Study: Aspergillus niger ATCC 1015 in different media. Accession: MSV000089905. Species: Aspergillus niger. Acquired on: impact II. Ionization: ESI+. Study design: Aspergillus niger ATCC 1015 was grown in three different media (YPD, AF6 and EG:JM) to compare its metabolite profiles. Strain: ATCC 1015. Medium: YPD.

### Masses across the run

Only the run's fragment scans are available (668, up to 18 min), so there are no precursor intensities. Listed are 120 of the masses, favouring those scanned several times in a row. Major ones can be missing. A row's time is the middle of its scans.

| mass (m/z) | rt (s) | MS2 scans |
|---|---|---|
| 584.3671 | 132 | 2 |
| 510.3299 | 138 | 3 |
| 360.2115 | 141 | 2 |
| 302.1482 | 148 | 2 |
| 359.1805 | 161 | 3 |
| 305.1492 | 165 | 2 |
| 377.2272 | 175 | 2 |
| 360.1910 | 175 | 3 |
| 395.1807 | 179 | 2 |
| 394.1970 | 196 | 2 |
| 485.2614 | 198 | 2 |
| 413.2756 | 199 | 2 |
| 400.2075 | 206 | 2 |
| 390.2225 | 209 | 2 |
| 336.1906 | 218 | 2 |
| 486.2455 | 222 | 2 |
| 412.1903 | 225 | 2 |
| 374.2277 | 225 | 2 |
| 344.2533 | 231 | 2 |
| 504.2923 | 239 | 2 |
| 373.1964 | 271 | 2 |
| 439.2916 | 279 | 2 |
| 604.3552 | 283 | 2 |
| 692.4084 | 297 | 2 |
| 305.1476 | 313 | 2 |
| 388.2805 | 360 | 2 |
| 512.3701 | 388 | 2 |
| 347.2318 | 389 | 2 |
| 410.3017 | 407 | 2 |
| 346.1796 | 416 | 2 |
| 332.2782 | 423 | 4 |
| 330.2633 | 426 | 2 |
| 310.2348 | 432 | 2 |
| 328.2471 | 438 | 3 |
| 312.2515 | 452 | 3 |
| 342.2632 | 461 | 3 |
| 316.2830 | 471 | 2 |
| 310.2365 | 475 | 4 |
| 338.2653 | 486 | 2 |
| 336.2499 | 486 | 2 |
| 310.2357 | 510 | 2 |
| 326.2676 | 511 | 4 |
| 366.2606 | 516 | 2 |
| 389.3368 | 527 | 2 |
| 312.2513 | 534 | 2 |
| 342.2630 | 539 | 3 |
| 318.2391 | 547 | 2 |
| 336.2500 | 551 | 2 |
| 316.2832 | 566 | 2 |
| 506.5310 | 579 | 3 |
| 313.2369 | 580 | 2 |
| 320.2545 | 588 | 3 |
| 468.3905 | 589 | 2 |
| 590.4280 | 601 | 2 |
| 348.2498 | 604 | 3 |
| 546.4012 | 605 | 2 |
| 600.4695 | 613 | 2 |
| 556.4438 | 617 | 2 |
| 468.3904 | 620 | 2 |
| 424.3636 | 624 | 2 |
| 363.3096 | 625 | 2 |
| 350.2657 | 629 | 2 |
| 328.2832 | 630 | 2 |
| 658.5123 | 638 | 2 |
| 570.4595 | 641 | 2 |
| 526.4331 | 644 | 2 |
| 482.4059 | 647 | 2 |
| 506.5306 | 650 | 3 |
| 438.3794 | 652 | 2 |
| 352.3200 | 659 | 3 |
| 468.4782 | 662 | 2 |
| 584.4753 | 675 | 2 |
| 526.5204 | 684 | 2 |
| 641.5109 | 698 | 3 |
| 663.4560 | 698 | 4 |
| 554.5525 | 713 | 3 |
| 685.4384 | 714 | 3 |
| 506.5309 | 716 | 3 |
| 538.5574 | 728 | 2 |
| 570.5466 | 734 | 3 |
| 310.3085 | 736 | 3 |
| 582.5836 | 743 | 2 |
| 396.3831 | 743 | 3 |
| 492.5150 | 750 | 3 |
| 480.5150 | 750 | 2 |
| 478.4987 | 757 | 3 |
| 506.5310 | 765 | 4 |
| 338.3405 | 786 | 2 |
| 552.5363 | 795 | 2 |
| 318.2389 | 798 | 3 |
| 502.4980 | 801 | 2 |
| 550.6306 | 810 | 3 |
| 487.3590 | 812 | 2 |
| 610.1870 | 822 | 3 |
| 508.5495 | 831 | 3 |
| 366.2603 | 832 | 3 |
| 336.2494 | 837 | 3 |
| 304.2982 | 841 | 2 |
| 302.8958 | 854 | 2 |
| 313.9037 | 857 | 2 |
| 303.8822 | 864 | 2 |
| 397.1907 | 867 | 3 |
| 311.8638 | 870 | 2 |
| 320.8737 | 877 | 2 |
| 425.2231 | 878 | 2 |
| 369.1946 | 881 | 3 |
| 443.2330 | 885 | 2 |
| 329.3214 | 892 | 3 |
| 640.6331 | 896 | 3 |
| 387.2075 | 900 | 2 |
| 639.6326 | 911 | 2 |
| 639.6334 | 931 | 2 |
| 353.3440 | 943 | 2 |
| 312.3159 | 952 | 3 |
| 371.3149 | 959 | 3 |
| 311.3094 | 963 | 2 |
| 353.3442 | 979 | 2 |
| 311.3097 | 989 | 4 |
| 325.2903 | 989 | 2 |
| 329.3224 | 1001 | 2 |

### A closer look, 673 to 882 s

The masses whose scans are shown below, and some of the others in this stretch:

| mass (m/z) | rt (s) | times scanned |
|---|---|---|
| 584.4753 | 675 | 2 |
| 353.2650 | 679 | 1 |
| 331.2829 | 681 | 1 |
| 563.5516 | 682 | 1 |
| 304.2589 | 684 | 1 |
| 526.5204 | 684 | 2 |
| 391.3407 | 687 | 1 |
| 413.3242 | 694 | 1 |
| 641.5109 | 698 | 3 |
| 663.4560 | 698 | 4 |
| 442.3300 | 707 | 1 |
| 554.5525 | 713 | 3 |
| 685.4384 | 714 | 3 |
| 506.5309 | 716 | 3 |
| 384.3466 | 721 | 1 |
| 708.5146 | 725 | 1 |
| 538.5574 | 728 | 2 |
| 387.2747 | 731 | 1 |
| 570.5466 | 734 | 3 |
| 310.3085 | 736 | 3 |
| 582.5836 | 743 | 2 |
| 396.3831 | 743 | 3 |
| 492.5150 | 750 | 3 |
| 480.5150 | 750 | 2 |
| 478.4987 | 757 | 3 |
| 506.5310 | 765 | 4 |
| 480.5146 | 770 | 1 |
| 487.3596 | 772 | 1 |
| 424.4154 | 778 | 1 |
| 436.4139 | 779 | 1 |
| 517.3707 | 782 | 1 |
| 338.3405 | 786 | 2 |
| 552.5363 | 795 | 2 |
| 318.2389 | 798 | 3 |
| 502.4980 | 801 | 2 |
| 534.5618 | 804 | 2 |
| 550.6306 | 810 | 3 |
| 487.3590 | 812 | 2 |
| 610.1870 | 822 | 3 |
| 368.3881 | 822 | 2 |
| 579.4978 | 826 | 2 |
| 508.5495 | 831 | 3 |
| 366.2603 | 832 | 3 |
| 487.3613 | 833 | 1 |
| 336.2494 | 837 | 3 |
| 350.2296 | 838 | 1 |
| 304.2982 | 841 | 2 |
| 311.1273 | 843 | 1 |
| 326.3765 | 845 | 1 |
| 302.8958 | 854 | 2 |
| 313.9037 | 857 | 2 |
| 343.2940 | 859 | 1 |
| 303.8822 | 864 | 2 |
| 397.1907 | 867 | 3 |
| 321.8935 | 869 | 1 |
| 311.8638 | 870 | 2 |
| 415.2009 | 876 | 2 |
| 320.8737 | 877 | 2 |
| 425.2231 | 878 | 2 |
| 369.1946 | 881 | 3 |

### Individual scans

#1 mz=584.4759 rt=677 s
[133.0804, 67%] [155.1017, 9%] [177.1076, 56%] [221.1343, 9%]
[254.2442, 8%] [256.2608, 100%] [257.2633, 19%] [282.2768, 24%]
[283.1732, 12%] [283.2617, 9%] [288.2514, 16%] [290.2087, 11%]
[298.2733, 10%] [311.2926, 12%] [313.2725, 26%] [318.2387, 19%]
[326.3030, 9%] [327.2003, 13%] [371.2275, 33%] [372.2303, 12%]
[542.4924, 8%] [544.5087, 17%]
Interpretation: Tentative composition C36H67KNO2+. This ion alone may not settle the call. Much of the strong signal is not assigned to this ion.

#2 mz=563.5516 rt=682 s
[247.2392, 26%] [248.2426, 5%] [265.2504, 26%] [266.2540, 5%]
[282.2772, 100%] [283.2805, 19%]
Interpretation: Composition C36H71N2O2+; not identified further. Class: Fatty Acyls.
Peaks:
  265.2504: C18H33O+
  282.2772: C18H36NO+

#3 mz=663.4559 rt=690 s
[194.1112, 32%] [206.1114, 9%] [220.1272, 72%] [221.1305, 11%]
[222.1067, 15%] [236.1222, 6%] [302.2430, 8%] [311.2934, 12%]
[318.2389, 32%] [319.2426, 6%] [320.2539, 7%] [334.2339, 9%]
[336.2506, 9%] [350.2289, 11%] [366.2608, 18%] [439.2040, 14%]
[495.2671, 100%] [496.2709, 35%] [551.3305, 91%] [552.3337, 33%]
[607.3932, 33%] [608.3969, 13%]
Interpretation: Tentatively Tris(2,4-di-tert-butylphenyl)phosphate, CC(C)(C)c1ccc(OP(=O)(Oc2ccc(C(C)(C)C)cc2C(C)(C)C)Oc2ccc(C(C)(C)C)cc2C(C)(C)C)c(C(C)(C)C)c1 or a related isomer (C42H63O4P, [M+H]+). Class: Organic phosphoric acids and derivatives.
Possible structures for C42H63O4P [M+H]+ (probability):
  Tris(2,4-di-tert-butylphenyl)phosphate, CC(C)(C)c1ccc(OP(=O)(Oc2ccc(C(C)(C)C)cc2C(C)(C)C)Oc2ccc(C(C)(C)C)cc2C(C)(C)C)c(C(C)(C)C)c1 0.43
  tris(2,6-ditert-butylphenyl) phosphate, CC(C)(C)c1cccc(C(C)(C)C)c1OP(=O)(Oc1c(C(C)(C)C)cccc1C(C)(C)C)Oc1c(C(C)(C)C)cccc1C(C)(C)C 0.06
  tris(2,5-ditert-butylphenyl) phosphate, CC(C)(C)c1ccc(C(C)(C)C)c(OP(=O)(Oc2cc(C(C)(C)C)ccc2C(C)(C)C)Oc2cc(C(C)(C)C)ccc2C(C)(C)C)c1 0.04
  other 0.47
Peaks:
  439.2040: C26H32O4P+
  495.2671: C30H40O4P+ loss of C12H24
  551.3305: C34H48O4P+ loss of C8H16
  607.3932: C38H56O4P+ loss of C4H8

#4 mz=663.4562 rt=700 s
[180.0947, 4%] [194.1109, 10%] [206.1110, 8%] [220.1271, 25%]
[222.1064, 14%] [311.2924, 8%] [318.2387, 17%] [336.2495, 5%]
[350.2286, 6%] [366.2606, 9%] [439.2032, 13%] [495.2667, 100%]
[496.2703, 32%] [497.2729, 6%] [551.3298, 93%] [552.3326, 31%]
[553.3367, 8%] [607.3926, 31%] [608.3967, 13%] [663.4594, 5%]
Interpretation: [M+H]+ of C42H63O4P, probably Tris(2,4-di-tert-butylphenyl)phosphate, CC(C)(C)c1ccc(OP(=O)(Oc2ccc(C(C)(C)C)cc2C(C)(C)C)Oc2ccc(C(C)(C)C)cc2C(C)(C)C)c(C(C)(C)C)c1. Class: Organic phosphoric acids and derivatives.
Possible structures for C42H63O4P [M+H]+ (probability):
  Tris(2,4-di-tert-butylphenyl)phosphate, CC(C)(C)c1ccc(OP(=O)(Oc2ccc(C(C)(C)C)cc2C(C)(C)C)Oc2ccc(C(C)(C)C)cc2C(C)(C)C)c(C(C)(C)C)c1 0.80
  other 0.20
Peaks:
  439.2032: C26H32O4P+
  495.2667: C30H40O4P+ loss of C12H24
  551.3298: C34H48O4P+ loss of C8H16
  607.3926: C38H56O4P+ loss of C4H8

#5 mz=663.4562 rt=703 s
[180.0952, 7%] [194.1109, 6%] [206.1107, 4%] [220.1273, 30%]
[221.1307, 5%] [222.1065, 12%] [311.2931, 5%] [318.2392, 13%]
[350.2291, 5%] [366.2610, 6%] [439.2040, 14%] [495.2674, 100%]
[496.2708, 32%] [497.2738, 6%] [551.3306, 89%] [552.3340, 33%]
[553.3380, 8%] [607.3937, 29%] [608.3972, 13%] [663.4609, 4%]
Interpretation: [M+H]+ of C42H63O4P, probably Tris(2,4-di-tert-butylphenyl)phosphate, CC(C)(C)c1ccc(OP(=O)(Oc2ccc(C(C)(C)C)cc2C(C)(C)C)Oc2ccc(C(C)(C)C)cc2C(C)(C)C)c(C(C)(C)C)c1. Class: Organic phosphoric acids and derivatives.
Possible structures for C42H63O4P [M+H]+ (probability):
  Tris(2,4-di-tert-butylphenyl)phosphate, CC(C)(C)c1ccc(OP(=O)(Oc2ccc(C(C)(C)C)cc2C(C)(C)C)Oc2ccc(C(C)(C)C)cc2C(C)(C)C)c(C(C)(C)C)c1 0.81
  other 0.19
Peaks:
  439.2040: C26H32O4P+
  495.2674: C30H40O4P+ loss of C12H24
  551.3306: C34H48O4P+ loss of C8H16
  607.3937: C38H56O4P+ loss of C4H8

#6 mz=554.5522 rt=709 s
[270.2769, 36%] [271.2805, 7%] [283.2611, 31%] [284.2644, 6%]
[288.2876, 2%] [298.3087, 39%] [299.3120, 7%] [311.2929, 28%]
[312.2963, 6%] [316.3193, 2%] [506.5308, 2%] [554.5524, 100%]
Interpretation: Composition C35H72NO3+; not identified further.
Peaks:
  270.2769: C17H36NO+
  283.2611: C18H35O2+
  288.2876: C17H38NO2+
  298.3087: C19H40NO+
  311.2929: C20H39O2+
  316.3193: C19H42NO2+
  506.5308: C34H68NO+ loss of CH4O2
  554.5524: precursor

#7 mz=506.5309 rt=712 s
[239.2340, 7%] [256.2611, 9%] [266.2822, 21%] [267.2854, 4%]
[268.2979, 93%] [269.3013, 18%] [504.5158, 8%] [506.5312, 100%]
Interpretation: Tentative composition C34H68NO+.
Possible structures for C34H67NO [M+H]+ (probability):
  N-[(Z)-octadec-9-enyl]hexadecanamide, CCCCCCCCC=CCCCCCCCCNC(=O)CCCCCCCCCCCCCCC 0.34
  other 0.66
Peaks:
  256.2611: C16H34NO+
  266.2822: C18H36N+
  268.2979: C18H38N+
  506.5312: precursor

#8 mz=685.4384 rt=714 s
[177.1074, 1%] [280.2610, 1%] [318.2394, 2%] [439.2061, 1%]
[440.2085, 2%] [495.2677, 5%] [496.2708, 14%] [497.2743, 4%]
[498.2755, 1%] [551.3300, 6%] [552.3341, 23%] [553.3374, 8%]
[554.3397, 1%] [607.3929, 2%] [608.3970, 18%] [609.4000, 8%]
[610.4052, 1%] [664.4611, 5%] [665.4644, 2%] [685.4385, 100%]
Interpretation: C42H63NaO4P+; most likely C42H63O4P as [M+Na]+. No structure assigned.

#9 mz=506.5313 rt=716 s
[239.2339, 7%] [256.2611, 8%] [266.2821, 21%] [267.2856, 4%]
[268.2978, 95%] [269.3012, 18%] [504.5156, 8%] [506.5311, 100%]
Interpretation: Tentative composition C34H68NO+.
Possible structures for C34H67NO [M+H]+ (probability):
  N-[(Z)-octadec-9-enyl]hexadecanamide, CCCCCCCCC=CCCCCCCCCNC(=O)CCCCCCCCCCCCCCC 0.34
  other 0.66
Peaks:
  256.2611: C16H34NO+
  266.2821: C18H36N+
  268.2978: C18H38N+
  506.5311: precursor

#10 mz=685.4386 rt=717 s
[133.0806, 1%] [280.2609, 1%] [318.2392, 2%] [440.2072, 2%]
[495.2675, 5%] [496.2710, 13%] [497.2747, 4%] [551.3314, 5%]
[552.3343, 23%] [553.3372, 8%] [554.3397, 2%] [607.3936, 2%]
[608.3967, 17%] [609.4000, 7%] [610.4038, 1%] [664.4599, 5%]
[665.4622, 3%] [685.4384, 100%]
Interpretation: C42H63NaO4P+; most likely C42H63O4P as [M+Na]+. No structure assigned.

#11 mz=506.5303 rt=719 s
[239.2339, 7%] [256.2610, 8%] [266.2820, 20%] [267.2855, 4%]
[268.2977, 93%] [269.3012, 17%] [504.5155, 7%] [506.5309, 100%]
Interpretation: Tentative composition C34H68NO+.
Possible structures for C34H67NO [M+H]+ (probability):
  N-[(Z)-octadec-9-enyl]hexadecanamide, CCCCCCCCC=CCCCCCCCCNC(=O)CCCCCCCCCCCCCCC 0.34
  other 0.66
Peaks:
  256.2610: C16H34NO+
  266.2820: C18H36N+
  268.2977: C18H38N+
  506.5309: precursor

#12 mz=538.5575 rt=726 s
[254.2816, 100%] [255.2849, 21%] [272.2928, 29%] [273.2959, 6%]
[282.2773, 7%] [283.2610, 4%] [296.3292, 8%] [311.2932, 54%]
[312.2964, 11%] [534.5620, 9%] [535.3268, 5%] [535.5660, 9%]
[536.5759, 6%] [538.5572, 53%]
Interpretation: Tentative composition C35H72NO2+. A better scan would help confirm this.
Peaks:
  254.2816: C17H36N+
  272.2928: C17H38NO+
  282.2773: C18H36NO+
  283.2610: C18H35O2+
  296.3292: C20H42N+
  311.2932: C20H39O2+
  538.5572: precursor

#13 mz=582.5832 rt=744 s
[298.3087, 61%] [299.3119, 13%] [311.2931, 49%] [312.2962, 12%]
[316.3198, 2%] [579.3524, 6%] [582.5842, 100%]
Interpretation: Composition C37H76NO3+; not identified further.
Peaks:
  298.3087: C19H40NO+
  311.2931: C20H39O2+
  316.3198: C19H42NO2+
  582.5842: precursor

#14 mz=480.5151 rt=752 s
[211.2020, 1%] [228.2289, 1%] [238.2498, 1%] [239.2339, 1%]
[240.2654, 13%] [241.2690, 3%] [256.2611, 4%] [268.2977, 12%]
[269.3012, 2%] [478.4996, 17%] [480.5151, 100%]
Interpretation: Tentative composition C32H66NO+.

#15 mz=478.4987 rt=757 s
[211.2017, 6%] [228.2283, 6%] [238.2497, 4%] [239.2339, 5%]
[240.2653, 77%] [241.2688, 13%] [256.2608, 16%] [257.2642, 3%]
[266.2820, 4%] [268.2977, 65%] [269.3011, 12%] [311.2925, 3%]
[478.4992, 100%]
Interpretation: Tentative composition C32H64NO+.

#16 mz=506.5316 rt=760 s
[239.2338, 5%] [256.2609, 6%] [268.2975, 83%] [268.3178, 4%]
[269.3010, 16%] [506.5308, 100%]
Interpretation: Tentative composition C34H68NO+.
Possible structures for C34H67NO [M+H]+ (probability):
  N-[(Z)-octadec-9-enyl]hexadecanamide, CCCCCCCCC=CCCCCCCCCNC(=O)CCCCCCCCCCCCCCC 0.34
  other 0.66
Peaks:
  256.2609: C16H34NO+
  268.2975: C18H38N+
  506.5308: precursor

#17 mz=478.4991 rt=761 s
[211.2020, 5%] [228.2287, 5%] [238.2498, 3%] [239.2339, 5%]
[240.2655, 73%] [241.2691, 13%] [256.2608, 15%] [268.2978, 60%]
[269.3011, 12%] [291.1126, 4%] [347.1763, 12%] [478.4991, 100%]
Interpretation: Tentative composition C32H64NO+.

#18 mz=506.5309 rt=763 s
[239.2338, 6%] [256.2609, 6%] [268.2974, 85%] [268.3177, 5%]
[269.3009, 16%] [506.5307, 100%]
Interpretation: Tentative composition C34H68NO+.
Possible structures for C34H67NO [M+H]+ (probability):
  N-[(Z)-octadec-9-enyl]hexadecanamide, CCCCCCCCC=CCCCCCCCCNC(=O)CCCCCCCCCCCCCCC 0.34
  other 0.66
Peaks:
  256.2609: C16H34NO+
  268.2974: C18H38N+
  506.5307: precursor

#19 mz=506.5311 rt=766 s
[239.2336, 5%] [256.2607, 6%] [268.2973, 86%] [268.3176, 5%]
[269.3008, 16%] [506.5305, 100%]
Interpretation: Tentative composition C34H68NO+.
Possible structures for C34H67NO [M+H]+ (probability):
  N-[(Z)-octadec-9-enyl]hexadecanamide, CCCCCCCCC=CCCCCCCCCNC(=O)CCCCCCCCCCCCCCC 0.34
  other 0.66
Peaks:
  256.2607: C16H34NO+
  268.2973: C18H38N+
  506.5305: precursor

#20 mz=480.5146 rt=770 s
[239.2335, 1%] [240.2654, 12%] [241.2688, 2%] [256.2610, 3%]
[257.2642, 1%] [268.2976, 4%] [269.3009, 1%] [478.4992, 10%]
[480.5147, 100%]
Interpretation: Tentative composition C32H66NO+.

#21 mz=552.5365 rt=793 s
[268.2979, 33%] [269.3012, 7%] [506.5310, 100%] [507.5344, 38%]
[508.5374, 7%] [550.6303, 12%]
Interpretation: C35H70NO3+; most likely C35H69NO3 as [M+H]+. No structure assigned.
Peaks:
  268.2979: C18H38N+
  506.5310: C34H68NO+ loss of CH2O2

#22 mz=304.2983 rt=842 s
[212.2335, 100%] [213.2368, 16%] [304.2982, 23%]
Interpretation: Tentative composition C21H38N+. A better scan would help confirm this. Much of the strong signal is not assigned to this ion.

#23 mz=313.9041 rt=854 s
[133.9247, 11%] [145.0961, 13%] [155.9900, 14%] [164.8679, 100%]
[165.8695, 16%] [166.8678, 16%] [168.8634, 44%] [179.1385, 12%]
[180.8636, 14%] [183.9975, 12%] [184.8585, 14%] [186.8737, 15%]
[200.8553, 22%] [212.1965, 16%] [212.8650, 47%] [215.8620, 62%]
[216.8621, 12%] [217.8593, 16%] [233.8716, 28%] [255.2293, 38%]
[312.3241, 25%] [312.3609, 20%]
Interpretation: Reads as inorganic or metal-containing ion.

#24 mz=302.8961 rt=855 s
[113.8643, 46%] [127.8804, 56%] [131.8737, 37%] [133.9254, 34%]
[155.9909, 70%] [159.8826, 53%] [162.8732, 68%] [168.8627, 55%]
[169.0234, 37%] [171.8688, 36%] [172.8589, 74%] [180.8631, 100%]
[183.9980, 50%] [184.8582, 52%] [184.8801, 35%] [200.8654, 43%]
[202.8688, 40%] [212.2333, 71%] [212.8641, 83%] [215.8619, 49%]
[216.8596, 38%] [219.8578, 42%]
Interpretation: Reads as inorganic or metal-containing ion. A better scan would help confirm this.

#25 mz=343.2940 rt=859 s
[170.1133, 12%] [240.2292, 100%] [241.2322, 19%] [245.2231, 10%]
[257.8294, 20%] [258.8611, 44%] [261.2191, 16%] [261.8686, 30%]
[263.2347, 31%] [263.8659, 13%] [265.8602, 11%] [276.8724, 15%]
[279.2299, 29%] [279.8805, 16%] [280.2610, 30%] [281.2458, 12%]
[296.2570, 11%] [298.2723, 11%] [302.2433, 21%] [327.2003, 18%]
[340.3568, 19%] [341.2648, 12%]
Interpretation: Tentative composition C19H39N2O3+. Much of the strong signal is not assigned to this ion.

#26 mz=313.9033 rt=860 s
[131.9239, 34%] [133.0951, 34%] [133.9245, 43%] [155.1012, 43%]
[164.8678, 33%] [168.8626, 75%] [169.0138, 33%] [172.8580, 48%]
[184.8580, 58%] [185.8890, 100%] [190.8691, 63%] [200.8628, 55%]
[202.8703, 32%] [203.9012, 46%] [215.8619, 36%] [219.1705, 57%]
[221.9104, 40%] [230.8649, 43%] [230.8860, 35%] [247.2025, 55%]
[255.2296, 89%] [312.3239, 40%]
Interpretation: Reads as inorganic or metal-containing ion. A better scan would help confirm this.

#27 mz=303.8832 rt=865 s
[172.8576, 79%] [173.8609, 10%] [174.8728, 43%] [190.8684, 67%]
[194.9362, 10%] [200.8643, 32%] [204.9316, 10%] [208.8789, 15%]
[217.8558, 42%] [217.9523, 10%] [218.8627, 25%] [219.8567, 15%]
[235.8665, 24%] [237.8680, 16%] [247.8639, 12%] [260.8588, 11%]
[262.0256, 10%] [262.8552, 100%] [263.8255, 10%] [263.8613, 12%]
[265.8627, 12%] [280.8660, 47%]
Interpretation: Reads as inorganic or metal-containing ion.

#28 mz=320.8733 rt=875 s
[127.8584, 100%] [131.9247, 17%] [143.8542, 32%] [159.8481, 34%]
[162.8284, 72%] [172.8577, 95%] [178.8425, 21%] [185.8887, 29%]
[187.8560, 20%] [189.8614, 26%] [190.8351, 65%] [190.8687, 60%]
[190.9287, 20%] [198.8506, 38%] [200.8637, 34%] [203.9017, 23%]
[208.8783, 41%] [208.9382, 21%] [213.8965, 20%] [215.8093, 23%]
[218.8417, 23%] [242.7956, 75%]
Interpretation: Reads as inorganic or metal-containing ion. A better scan would help confirm this.

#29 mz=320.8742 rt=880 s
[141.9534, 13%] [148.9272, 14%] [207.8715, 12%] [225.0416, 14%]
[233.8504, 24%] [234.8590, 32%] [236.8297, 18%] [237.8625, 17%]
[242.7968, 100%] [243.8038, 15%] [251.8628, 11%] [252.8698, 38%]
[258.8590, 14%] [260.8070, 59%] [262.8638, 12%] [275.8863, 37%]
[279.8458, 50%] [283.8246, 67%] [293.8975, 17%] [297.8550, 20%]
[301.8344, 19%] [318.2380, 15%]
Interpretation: Reads as inorganic or metal-containing ion.

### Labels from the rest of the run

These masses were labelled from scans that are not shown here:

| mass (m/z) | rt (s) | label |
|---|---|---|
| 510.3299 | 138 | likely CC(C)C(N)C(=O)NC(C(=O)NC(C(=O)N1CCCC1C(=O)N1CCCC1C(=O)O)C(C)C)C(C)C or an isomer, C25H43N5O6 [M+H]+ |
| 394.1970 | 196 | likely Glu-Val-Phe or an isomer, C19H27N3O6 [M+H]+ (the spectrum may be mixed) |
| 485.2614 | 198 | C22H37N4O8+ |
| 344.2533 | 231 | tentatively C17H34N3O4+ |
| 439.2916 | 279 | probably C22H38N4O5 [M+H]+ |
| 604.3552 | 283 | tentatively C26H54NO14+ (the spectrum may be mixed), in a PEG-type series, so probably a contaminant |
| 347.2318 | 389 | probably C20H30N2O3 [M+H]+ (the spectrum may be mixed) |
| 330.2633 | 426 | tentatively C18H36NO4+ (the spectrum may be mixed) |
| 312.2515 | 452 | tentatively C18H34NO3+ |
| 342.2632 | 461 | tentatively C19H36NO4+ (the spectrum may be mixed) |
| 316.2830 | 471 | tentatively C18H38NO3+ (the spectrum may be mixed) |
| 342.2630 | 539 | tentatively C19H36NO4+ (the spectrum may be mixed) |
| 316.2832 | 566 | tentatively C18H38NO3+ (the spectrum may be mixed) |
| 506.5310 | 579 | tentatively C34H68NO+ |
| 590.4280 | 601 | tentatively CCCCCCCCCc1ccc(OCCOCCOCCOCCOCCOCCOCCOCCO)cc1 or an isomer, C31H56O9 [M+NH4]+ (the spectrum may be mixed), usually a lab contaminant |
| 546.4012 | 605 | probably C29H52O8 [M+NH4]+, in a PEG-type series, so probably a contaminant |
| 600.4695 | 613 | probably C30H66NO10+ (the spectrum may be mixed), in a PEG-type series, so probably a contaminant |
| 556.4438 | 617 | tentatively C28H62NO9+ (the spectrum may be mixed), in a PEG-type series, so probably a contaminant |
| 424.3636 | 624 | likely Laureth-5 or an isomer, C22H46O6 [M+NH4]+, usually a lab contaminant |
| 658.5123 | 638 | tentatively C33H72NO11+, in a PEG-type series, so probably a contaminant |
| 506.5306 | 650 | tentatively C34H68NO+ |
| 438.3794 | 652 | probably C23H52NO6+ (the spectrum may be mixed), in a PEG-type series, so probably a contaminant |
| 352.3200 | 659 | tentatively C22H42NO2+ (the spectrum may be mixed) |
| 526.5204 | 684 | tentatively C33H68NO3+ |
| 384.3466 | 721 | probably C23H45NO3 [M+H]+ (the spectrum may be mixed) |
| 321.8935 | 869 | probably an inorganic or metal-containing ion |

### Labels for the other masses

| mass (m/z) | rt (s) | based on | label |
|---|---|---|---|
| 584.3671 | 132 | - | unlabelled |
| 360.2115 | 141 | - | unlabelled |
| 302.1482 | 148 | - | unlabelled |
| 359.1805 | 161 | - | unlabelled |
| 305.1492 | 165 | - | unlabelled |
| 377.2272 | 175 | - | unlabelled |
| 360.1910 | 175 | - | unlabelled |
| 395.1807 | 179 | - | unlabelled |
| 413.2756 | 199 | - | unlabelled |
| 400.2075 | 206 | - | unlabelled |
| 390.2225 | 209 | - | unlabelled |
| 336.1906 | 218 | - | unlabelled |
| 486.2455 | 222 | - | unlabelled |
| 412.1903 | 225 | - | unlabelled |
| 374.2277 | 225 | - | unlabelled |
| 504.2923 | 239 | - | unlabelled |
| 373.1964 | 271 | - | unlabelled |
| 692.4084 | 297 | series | probably a PEG-type polymer or detergent, in a series 44.026 Da apart in neutral mass |
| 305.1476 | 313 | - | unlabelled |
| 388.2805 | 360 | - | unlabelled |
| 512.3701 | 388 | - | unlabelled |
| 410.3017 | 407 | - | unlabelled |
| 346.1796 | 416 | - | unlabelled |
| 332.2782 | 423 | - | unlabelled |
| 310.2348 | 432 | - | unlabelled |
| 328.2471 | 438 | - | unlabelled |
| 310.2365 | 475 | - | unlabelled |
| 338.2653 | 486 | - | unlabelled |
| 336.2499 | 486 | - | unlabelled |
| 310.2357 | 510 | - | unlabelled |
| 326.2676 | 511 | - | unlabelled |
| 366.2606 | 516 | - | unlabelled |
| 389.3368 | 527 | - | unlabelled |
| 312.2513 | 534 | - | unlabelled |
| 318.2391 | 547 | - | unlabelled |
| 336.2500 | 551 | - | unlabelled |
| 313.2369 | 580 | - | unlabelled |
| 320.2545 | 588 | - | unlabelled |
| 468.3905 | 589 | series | probably a PEG-type polymer or detergent, in a series 44.026 Da apart in neutral mass |
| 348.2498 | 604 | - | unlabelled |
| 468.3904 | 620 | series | probably a PEG-type polymer or detergent, in a series 44.026 Da apart in neutral mass |
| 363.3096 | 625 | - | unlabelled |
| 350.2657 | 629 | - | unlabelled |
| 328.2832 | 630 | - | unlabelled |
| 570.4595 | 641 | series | probably a PEG-type polymer or detergent, in a series 44.026 Da apart in neutral mass |
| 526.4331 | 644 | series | probably a PEG-type polymer or detergent, in a series 44.026 Da apart in neutral mass |
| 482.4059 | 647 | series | probably a PEG-type polymer or detergent, in a series 44.026 Da apart in neutral mass |
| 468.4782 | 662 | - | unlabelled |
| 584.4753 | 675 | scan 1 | tentatively C36H67KNO2+ (the spectrum may be mixed), in a PEG-type series, so probably a contaminant |
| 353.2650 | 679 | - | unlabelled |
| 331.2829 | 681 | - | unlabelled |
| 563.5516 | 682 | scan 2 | C36H71N2O2+ |
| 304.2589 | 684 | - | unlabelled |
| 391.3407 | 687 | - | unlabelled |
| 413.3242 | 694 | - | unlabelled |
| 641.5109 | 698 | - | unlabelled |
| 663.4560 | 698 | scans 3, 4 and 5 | likely Tris(2,4-di-tert-butylphenyl)phosphate, C42H63O4P [M+H]+, usually a lab contaminant |
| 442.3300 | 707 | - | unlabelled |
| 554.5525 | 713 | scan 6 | C35H72NO3+ |
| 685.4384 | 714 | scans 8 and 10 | probably C42H63O4P [M+Na]+ |
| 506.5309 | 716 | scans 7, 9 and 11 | tentatively C34H68NO+ |
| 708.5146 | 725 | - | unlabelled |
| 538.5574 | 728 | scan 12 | tentatively C35H72NO2+ |
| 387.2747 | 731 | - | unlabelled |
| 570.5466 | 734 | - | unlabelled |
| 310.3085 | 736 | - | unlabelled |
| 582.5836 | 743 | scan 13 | C37H76NO3+ |
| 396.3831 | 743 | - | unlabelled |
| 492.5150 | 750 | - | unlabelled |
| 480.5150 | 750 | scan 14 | tentatively C32H66NO+ |
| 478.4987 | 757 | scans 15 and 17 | tentatively C32H64NO+ |
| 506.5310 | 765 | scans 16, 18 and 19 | tentatively C34H68NO+ |
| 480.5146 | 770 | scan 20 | tentatively C32H66NO+ |
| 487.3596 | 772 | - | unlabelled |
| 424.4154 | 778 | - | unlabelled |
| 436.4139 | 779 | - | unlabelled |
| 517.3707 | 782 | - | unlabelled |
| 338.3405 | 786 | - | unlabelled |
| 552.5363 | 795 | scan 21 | probably C35H69NO3 [M+H]+ |
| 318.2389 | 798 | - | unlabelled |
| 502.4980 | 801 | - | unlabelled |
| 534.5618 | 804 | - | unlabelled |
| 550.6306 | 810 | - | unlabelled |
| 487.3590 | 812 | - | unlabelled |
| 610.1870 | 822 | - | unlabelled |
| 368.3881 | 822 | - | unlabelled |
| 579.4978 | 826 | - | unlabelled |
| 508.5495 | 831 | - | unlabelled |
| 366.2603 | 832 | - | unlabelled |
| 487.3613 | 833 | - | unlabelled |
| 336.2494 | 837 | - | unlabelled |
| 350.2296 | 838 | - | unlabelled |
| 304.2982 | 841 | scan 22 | tentatively C21H38N+ (the spectrum may be mixed) |
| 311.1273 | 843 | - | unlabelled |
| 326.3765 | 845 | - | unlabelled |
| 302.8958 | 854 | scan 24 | probably an inorganic or metal-containing ion |
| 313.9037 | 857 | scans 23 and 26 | probably an inorganic or metal-containing ion |
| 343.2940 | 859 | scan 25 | tentatively C19H39N2O3+ (the spectrum may be mixed) |
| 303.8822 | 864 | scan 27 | probably an inorganic or metal-containing ion |
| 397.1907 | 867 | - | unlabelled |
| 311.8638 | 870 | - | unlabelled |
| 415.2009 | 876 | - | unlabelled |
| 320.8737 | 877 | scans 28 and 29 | probably an inorganic or metal-containing ion |
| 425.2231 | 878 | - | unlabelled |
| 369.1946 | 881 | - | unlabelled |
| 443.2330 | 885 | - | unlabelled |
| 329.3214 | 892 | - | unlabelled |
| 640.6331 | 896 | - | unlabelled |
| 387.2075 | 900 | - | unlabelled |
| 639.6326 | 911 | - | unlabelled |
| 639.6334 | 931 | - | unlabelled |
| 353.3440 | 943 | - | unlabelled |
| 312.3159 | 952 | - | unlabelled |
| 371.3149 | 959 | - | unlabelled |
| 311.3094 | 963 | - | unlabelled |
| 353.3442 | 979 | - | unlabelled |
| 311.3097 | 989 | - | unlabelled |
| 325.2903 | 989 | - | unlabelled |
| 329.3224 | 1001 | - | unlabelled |